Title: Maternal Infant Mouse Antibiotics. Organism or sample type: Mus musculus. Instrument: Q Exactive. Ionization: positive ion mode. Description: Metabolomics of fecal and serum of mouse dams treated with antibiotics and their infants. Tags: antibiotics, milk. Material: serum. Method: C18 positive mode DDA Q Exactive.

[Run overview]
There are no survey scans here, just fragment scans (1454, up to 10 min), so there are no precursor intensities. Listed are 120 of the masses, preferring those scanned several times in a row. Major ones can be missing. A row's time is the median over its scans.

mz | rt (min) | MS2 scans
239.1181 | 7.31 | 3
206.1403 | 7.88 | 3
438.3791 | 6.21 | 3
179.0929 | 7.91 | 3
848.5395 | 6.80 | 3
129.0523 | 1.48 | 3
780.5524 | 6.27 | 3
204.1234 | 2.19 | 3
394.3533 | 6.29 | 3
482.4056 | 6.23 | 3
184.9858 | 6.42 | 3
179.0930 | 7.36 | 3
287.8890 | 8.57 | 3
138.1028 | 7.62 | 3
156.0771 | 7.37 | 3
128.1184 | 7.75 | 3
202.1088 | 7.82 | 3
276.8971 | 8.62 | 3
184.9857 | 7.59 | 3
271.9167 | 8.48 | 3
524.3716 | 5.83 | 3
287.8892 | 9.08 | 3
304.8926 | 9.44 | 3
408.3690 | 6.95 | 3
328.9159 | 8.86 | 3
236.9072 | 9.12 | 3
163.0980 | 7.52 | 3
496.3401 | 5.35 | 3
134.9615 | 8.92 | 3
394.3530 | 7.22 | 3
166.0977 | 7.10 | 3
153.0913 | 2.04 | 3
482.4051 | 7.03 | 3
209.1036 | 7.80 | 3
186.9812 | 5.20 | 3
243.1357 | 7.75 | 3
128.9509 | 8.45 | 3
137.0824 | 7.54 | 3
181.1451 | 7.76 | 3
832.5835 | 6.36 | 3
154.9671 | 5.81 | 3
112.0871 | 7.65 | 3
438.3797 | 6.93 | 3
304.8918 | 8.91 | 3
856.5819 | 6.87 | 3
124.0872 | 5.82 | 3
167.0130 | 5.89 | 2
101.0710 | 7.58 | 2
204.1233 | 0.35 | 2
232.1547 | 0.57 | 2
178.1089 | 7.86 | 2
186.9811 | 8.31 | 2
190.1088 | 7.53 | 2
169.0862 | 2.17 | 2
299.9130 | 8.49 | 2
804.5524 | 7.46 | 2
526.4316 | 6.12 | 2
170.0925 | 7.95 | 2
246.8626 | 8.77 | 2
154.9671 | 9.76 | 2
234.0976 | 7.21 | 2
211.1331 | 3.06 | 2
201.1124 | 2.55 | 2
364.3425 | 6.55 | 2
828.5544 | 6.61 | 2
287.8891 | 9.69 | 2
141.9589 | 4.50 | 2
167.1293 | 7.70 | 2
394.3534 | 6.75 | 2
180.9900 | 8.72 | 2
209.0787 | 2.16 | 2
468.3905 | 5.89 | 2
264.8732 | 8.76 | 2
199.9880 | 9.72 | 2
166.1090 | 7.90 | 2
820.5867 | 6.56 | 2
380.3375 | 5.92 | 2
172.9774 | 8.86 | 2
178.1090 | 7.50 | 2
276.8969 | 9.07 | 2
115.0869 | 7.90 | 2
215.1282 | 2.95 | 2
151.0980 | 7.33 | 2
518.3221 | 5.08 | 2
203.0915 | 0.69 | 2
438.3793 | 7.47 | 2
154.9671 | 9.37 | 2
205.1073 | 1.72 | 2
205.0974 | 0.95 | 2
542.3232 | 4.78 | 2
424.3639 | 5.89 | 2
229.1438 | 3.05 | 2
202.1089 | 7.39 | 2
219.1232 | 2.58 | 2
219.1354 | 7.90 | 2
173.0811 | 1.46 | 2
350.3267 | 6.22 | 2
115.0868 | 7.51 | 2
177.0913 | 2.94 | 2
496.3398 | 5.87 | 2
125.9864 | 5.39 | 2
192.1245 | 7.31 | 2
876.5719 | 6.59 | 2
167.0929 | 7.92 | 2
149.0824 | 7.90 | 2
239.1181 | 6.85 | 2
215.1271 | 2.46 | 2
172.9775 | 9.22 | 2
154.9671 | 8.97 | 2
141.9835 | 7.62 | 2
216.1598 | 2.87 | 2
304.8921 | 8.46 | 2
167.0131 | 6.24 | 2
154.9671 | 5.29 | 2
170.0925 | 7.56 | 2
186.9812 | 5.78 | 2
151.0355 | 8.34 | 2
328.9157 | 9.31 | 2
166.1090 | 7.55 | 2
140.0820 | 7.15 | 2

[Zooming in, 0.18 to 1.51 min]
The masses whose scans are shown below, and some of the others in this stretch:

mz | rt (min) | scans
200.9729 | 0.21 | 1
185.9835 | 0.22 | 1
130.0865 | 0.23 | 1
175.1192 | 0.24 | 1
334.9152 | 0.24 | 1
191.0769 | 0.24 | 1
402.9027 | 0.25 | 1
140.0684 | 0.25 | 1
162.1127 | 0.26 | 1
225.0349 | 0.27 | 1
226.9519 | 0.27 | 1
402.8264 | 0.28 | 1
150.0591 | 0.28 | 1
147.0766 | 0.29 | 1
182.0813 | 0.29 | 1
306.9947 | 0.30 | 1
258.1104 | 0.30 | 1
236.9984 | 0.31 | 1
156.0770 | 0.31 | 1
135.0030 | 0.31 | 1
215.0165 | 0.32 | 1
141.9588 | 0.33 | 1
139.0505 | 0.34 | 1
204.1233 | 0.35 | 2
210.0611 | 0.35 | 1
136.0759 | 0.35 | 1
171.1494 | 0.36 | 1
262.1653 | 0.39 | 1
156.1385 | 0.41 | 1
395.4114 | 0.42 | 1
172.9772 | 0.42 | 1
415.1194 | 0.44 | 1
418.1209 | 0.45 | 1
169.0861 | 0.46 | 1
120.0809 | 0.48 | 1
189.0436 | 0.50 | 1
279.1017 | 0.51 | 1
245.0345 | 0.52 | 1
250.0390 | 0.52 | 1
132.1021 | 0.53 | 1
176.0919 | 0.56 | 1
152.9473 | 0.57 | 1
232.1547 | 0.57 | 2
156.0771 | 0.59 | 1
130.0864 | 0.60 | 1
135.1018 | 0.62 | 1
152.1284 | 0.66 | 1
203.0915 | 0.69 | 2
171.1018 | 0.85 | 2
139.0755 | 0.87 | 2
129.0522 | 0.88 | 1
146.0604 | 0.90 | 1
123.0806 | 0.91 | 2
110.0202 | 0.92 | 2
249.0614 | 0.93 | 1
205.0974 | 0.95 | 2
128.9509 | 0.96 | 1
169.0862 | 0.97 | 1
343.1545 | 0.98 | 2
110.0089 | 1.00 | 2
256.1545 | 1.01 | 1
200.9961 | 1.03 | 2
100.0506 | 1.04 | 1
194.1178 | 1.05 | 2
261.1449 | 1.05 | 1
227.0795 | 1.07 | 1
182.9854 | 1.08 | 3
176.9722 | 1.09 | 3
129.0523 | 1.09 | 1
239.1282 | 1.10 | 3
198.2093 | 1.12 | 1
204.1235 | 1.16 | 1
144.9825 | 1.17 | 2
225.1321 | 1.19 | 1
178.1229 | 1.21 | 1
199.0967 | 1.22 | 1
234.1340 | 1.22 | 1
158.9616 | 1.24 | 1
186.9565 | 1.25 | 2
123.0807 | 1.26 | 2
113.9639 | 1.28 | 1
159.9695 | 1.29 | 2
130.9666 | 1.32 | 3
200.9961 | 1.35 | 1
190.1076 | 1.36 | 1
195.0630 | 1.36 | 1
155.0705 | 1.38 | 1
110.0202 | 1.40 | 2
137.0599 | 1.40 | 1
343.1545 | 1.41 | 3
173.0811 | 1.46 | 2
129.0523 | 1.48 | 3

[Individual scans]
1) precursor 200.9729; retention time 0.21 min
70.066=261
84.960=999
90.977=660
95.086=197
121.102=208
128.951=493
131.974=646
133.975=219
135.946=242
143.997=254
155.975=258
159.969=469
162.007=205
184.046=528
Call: Likely inorganic or metal-containing ion. This scan alone may not settle the call. Confidence 0.78.

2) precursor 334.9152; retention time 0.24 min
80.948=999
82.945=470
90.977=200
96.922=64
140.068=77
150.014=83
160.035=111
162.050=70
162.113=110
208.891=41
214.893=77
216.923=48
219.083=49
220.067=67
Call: Likely inorganic or metal-containing ion. Confidence 0.80.

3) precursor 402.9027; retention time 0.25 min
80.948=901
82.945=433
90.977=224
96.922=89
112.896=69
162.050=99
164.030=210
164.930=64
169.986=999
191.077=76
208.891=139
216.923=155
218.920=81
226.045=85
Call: Likely inorganic or metal-containing ion. Confidence 0.80.

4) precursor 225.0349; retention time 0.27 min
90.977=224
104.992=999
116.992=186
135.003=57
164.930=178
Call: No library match. Candidate ion formulas, none certain: C7H14O4PS+, score 0.22.

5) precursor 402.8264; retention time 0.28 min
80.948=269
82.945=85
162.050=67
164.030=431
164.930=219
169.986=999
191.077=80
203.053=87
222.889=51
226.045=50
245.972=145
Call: Likely inorganic or metal-containing ion. Confidence 0.80.

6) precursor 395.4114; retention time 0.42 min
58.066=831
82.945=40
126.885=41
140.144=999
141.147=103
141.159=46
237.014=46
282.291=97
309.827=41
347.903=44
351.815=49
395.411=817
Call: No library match. Candidate ion formulas, none certain: C24H51N4+, score 0.14. Fragments with one fitting formula: 140.144 C9H18N+, 58.066 C3H8N+.

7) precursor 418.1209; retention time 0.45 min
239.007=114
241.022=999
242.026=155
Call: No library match. No formula scored well.

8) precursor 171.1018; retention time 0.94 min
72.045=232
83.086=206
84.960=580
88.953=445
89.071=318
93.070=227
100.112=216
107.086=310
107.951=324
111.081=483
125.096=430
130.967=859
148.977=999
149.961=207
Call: Ion C9H15O3+, likely [M+H]+ of C9H14O3; structure open. Much of the strong signal is not assigned to this ion.

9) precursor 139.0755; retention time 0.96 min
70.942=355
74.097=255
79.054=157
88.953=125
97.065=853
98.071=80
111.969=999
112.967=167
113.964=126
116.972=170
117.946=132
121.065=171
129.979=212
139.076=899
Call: Ion formula probably C8H11O2+. Much of the strong signal is not assigned to this ion.

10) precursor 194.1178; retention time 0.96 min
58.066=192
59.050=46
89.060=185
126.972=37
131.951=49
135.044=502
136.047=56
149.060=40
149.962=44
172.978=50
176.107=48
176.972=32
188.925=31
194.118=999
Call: Ion formula probably C11H16NO2+. Confidence 0.66.
Structure candidates for C11H16NO2 [M]+, most likely first:
  (3-carboxyphenyl)methyl-trimethylazanium, C[N+](C)(C)Cc1cccc(C(=O)O)c1: 0.37
  (4-carboxyphenyl)methyl-trimethylazanium, C[N+](C)(C)Cc1ccc(C(=O)O)cc1: 0.05
  other: 0.58
Peak formulas, by exact mass:
  58.066 C3H8N+ (C8H8O2 lost)
  59.050 C3H7O+ (C8H9NO lost)
  135.044 C8H7O2+ (C3H9N lost)
  149.060 C9H9O2+ (C2H7N lost)
  176.107 C11H14NO+ (H2O lost)
  194.118 C11H16NO2+ (precursor)

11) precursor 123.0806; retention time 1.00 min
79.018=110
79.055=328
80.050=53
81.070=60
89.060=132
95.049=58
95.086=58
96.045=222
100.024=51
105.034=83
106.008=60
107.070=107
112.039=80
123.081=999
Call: Ion C8H11O+, likely [M+H]+ of C8H10O; structure open.

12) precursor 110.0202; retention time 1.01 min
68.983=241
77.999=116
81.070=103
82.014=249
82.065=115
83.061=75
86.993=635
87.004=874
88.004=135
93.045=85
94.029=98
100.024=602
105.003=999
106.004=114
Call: Likely inorganic or metal-containing ion. Confidence 0.65.

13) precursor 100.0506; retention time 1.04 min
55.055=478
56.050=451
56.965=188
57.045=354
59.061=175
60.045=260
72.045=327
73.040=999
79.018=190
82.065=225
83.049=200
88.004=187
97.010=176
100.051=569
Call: Ion C3H6N3O+, likely [M+H]+ of C3H5N3O; structure open.

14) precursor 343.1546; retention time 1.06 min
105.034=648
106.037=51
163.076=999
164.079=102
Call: [M+H]+ of C20H22O5; best candidate, uncertain: Di(propylene glycol) dibenzoate, CC(COCC(C)OC(=O)c1ccccc1)OC(=O)c1ccccc1. Confidence 0.61. Likely class: Benzene and substituted derivatives.
Structure candidates for C20H22O5 [M+H]+, most likely first:
  Di(propylene glycol) dibenzoate, CC(COCC(C)OC(=O)c1ccccc1)OC(=O)c1ccccc1: 0.61
  2-(2-benzoyloxypropoxy)propyl benzoate, CC(COC(=O)c1ccccc1)OCC(C)OC(=O)c1ccccc1: 0.11
  3-(3-benzoyloxypropoxy)propyl benzoate, O=C(OCCCOCCCOC(=O)c1ccccc1)c1ccccc1: 0.10
  2-(1-benzoyloxypropan-2-yloxy)propyl benzoate, CC(COC(=O)c1ccccc1)OC(C)COC(=O)c1ccccc1: 0.09
  other: 0.09
Peak formulas, by exact mass:
  105.034 C7H5O+
  163.076 C10H11O2+ (C10H12O3 lost)

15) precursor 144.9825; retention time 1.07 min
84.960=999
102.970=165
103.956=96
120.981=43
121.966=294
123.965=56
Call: Likely inorganic or metal-containing ion. Confidence 0.80.

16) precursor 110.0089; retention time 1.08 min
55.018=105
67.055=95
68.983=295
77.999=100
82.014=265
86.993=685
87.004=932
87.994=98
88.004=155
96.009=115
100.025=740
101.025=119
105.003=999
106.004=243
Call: Probably not a sample metabolite as such: magnesium adduct ion, MgC3H4NO2+. Confidence 0.88.

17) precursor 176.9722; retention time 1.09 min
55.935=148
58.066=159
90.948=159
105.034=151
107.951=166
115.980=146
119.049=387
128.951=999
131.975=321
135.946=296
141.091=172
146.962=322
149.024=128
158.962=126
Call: Probably not a sample metabolite as such: iron adduct ion, FeC3H7NO4+. Confidence 0.95.

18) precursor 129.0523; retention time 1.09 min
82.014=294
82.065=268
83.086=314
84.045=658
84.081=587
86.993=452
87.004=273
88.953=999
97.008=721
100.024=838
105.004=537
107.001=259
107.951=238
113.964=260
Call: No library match. No formula scored well. Mass differences fit C3H6 to 87.004. Fragments with one fitting formula: 84.045 C4H6NO+. Possible markers: 84.045 (glutamate or glutamine fragment).

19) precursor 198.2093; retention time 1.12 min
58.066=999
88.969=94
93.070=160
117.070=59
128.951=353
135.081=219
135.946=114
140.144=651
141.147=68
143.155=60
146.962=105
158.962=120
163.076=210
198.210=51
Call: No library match. No formula scored well. Fragments with one fitting formula: 143.155 C8H19N2+, 140.144 C9H18N+.

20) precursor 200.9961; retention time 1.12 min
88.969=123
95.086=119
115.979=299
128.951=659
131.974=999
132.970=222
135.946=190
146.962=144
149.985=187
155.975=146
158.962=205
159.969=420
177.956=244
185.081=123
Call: Likely inorganic or metal-containing ion. Confidence 0.80.

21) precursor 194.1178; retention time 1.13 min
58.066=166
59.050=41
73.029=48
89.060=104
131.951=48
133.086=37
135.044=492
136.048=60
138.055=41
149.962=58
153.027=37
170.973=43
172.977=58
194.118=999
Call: Ion formula probably C11H16NO2+. Confidence 0.66.
Structure candidates for C11H16NO2 [M]+, most likely first:
  (3-carboxyphenyl)methyl-trimethylazanium, C[N+](C)(C)Cc1cccc(C(=O)O)c1: 0.37
  (4-carboxyphenyl)methyl-trimethylazanium, C[N+](C)(C)Cc1ccc(C(=O)O)cc1: 0.05
  other: 0.58
Peak formulas, by exact mass:
  58.066 C3H8N+ (C8H8O2 lost)
  59.050 C3H7O+ (C8H9NO lost)
  73.029 C3H5O2+ (C8H11N lost)
  135.044 C8H7O2+ (C3H9N lost)
  138.055 C7H8NO2+ (C4H8 lost)
  194.118 C11H16NO2+ (precursor)

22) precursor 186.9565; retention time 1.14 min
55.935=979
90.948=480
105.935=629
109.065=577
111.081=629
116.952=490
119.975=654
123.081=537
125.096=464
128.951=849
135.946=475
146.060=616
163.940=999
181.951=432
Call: Likely inorganic or metal-containing ion. Confidence 0.80.

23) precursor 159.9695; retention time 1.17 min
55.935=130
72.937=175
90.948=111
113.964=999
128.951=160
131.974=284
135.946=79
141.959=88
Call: Likely inorganic or metal-containing ion. Confidence 0.80.

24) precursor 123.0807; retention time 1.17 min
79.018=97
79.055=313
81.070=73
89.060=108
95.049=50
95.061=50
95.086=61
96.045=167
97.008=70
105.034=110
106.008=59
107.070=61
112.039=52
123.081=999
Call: Ion C8H11O+, likely [M+H]+ of C8H10O; structure open.

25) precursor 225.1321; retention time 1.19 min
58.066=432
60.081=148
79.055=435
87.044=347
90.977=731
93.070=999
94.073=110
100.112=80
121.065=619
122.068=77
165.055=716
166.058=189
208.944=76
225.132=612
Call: Ion formula probably C12H18NO3+. What was isolated is the M+1 isotope of that ion. Confidence 0.77.

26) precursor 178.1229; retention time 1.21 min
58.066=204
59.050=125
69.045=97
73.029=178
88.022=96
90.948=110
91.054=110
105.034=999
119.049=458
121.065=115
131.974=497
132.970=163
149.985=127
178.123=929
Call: Ion formula probably C11H16NO+. Confidence 0.66.
Structure candidates for C11H16NO [M]+, most likely first:
  trimethyl(phenacyl)azanium, C[N+](C)(C)CC(=O)c1ccccc1: 0.10
  other: 0.90
Peak formulas, by exact mass:
  58.066 C3H8N+ (C8H8O lost)
  59.050 C3H7O+ (C8H9N lost)
  91.054 C7H7+ (C4H9NO lost)
  105.034 C7H5O+ (C4H11N lost)
  119.049 C8H7O+ (C3H9N lost)
  121.065 C8H9O+ (C3H7N lost)
  178.123 C11H16NO+ (precursor)

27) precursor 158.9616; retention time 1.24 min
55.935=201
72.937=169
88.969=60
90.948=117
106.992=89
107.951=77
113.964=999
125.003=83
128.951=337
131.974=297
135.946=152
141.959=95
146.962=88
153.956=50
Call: Likely salt cluster ion. Confidence 0.80.

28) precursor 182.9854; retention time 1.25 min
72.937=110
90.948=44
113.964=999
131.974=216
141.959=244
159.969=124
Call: Likely inorganic or metal-containing ion. Confidence 0.80.

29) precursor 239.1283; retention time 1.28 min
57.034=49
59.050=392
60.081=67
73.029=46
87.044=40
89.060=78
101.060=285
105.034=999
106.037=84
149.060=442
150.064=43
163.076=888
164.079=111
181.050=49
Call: Ion C13H19O4+, likely [M+H]+ of C13H18O4; structure open. Confidence 0.71.
Peak formulas, by exact mass:
  57.034 C3H5O+ (C10H14O3 lost)
  59.050 C3H7O+ (C10H12O3 lost)
  73.029 C3H5O2+ (C10H14O2 lost)
  87.044 C4H7O2+ (C9H12O2 lost)
  89.060 C4H9O2+ (C9H10O2 lost)
  101.060 C5H9O2+ (C8H10O2 lost)
  105.034 C7H5O+ (C6H14O3 lost)
  149.060 C9H9O2+ (C4H10O2 lost)
  163.076 C10H11O2+ (C3H8O2 lost)
  181.050 C9H9O4+ (C4H10 lost)

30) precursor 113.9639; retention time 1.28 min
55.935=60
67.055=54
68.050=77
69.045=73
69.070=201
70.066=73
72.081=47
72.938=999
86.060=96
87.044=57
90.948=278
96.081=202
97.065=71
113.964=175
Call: Probably not a sample metabolite as such: iron adduct ion, FeC2H4NO+. Confidence 0.97.

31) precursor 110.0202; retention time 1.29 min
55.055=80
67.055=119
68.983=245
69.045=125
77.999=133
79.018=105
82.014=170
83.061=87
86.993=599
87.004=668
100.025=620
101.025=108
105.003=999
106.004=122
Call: Likely inorganic or metal-containing ion. Confidence 0.65.

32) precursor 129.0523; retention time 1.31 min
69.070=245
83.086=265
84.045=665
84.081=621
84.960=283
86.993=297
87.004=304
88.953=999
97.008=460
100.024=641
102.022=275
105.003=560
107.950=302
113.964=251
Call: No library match. No formula scored well. Mass differences fit C3H6 to 87.004. Fragments with one fitting formula: 84.045 C4H6NO+. Possible markers: 84.045 (glutamate or glutamine fragment).

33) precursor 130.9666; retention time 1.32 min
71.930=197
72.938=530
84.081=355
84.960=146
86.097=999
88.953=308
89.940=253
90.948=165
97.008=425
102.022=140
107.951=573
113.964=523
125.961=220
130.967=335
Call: Probably not a sample metabolite as such: iron adduct ion, FeC2H5NO2+. Confidence 0.97.

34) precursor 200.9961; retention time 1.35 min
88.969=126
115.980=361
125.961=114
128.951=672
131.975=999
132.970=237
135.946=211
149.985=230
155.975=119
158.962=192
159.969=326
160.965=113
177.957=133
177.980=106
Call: Likely inorganic or metal-containing ion. Confidence 0.80.

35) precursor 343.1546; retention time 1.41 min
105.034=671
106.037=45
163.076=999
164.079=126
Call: Tentatively Di(propylene glycol) dibenzoate, CC(COCC(C)OC(=O)c1ccccc1)OC(=O)c1ccccc1 or a related isomer (C20H22O5, [M+H]+). This scan alone may not settle the call. Confidence 0.54.
Structure candidates for C20H22O5 [M+H]+, most likely first:
  Di(propylene glycol) dibenzoate, CC(COCC(C)OC(=O)c1ccccc1)OC(=O)c1ccccc1: 0.36
  2-(2-benzoyloxypropoxy)propyl benzoate, CC(COC(=O)c1ccccc1)OCC(C)OC(=O)c1ccccc1: 0.19
  3-(3-benzoyloxypropoxy)propyl benzoate, O=C(OCCCOCCCOC(=O)c1ccccc1)c1ccccc1: 0.08
  other: 0.37
Peak formulas, by exact mass:
  105.034 C7H5O+
  163.076 C10H11O2+ (C10H12O3 lost)

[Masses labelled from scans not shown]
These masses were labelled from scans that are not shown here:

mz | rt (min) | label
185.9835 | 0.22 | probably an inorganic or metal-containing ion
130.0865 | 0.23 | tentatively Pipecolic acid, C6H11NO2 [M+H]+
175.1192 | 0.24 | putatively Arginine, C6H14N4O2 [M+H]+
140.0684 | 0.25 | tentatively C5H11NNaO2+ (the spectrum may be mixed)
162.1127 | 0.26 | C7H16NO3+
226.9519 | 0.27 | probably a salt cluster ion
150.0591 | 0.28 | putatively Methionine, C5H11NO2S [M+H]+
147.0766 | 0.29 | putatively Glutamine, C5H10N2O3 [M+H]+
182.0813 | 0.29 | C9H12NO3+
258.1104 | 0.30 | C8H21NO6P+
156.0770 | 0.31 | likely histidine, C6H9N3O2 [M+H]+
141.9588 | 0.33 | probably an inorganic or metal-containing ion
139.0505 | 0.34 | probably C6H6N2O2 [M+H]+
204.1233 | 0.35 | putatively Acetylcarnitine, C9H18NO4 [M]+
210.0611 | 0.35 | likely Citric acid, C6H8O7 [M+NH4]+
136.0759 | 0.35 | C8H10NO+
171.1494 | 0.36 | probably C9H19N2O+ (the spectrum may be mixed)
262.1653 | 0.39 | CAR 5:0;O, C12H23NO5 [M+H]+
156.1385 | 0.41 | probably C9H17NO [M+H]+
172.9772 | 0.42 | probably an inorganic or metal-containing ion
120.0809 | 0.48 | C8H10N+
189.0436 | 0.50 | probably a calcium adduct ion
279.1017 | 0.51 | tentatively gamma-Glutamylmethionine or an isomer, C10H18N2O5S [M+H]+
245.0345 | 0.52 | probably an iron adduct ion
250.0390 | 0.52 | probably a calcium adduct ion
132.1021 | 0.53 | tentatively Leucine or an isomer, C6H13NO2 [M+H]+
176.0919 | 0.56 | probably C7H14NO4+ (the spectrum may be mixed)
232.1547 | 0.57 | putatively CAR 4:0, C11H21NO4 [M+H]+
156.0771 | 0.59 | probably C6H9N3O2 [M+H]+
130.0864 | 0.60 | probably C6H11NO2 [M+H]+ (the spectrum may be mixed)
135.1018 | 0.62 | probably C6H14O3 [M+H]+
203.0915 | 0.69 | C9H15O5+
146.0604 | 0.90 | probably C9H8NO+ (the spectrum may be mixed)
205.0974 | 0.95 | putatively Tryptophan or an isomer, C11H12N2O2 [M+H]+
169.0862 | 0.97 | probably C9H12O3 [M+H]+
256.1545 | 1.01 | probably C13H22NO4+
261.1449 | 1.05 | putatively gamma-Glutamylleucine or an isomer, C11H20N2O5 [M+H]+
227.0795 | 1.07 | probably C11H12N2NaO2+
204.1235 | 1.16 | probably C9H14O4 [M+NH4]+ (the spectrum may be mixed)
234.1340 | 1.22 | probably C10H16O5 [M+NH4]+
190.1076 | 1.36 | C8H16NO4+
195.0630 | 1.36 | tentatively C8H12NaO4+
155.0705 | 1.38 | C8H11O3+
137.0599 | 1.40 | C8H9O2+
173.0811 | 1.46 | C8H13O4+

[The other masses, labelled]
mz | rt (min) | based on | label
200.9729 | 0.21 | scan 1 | probably an inorganic or metal-containing ion
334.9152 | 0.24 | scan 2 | probably an inorganic or metal-containing ion
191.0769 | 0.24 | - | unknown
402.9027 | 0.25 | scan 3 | probably an inorganic or metal-containing ion
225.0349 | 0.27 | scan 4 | unknown
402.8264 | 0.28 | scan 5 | probably an inorganic or metal-containing ion
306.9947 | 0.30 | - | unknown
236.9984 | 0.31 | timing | probably [M+2Na-H]+ of the molecule that gives 210.0611 (likely Citric acid)
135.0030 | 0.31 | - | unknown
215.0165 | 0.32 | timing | probably [M+Na]+ of the molecule that gives 210.0611 (likely Citric acid)
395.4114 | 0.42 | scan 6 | unknown
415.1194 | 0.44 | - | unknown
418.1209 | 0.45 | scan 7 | unknown
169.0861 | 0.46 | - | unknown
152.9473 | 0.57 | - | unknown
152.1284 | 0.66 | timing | probably [M+NH4]+ of the molecule that gives 135.1018 (C6H14O3)
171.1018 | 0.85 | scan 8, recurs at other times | probably C9H14O3 [M+H]+ (the spectrum may be mixed) (perhaps background, or a peak's tail)
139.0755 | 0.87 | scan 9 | tentatively C8H11O2+ (the spectrum may be mixed)
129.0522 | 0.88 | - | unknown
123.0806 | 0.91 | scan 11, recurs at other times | probably C8H10O [M+H]+ (perhaps background, or a peak's tail)
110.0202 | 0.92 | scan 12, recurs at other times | probably an inorganic or metal-containing ion (perhaps background, or a peak's tail)
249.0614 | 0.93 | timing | probably [M+2Na-H]+ of the molecule that gives 205.0974 (putatively Tryptophan or an isomer)
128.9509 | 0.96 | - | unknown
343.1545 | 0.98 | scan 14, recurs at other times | tentatively Di(propylene glycol) dibenzoate, C20H22O5 [M+H]+, usually a lab contaminant (perhaps background, or a peak's tail)
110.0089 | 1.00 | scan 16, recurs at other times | probably a magnesium adduct ion (perhaps background, or a peak's tail)
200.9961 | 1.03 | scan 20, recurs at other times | probably an inorganic or metal-containing ion (perhaps background, or a peak's tail)
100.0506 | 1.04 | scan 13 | probably C3H5N3O [M+H]+
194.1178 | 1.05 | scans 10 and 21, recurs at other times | tentatively C11H16NO2+ (perhaps background, or a peak's tail)
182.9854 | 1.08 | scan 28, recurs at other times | probably an inorganic or metal-containing ion (perhaps background, or a peak's tail)
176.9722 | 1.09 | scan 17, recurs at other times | probably an iron adduct ion (perhaps background, or a peak's tail)
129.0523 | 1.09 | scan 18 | unknown
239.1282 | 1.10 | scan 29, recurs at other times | probably C13H18O4 [M+H]+ (perhaps background, or a peak's tail)
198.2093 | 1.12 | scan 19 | unknown
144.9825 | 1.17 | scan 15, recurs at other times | probably an inorganic or metal-containing ion (perhaps background, or a peak's tail)
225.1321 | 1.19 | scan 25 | perhaps an isotope peak of C12H18NO3+
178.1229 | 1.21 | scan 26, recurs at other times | tentatively C11H16NO+ (perhaps background, or a peak's tail)
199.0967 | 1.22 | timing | probably [M+H-H2O]+ of the molecule that gives 234.1340 (C10H16O5)
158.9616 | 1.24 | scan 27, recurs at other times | probably a salt cluster ion (perhaps background, or a peak's tail)
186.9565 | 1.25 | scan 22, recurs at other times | probably an inorganic or metal-containing ion (perhaps background, or a peak's tail)
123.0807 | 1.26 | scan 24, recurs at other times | probably C8H10O [M+H]+ (perhaps background, or a peak's tail)
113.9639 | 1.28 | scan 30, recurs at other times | probably an iron adduct ion (perhaps background, or a peak's tail)
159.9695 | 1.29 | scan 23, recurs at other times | probably an inorganic or metal-containing ion (perhaps background, or a peak's tail)
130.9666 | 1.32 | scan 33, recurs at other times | probably an iron adduct ion (perhaps background, or a peak's tail)
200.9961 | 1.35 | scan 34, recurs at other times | probably an inorganic or metal-containing ion (perhaps background, or a peak's tail)
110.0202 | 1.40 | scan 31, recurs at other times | probably an inorganic or metal-containing ion (perhaps background, or a peak's tail)
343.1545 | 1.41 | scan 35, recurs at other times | tentatively Di(propylene glycol) dibenzoate or an isomer, C20H22O5 [M+H]+, usually a lab contaminant (perhaps background, or a peak's tail)
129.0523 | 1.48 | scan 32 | unknown

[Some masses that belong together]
- At 0.35 min, 3 masses probably come from one molecule, likely Citric acid (C6H8O7): 210.0611 [M+NH4]+, 215.0165 [M+Na]+ and 236.9984 [M+2Na-H]+.
- At 0.62 min, 2 masses probably come from one molecule, C6H14O3: 135.1018 [M+H]+ and 152.1284 [M+NH4]+.
- At 0.95 min, 2 masses probably come from one molecule, putatively Tryptophan or an isomer (C11H12N2O2): 205.0974 [M+H]+ and 249.0614 [M+2Na-H]+.
- At 1.22 min, 2 masses probably come from one molecule, C10H16O5: 234.1340 [M+NH4]+ and 199.0967 [M+H-H2O]+.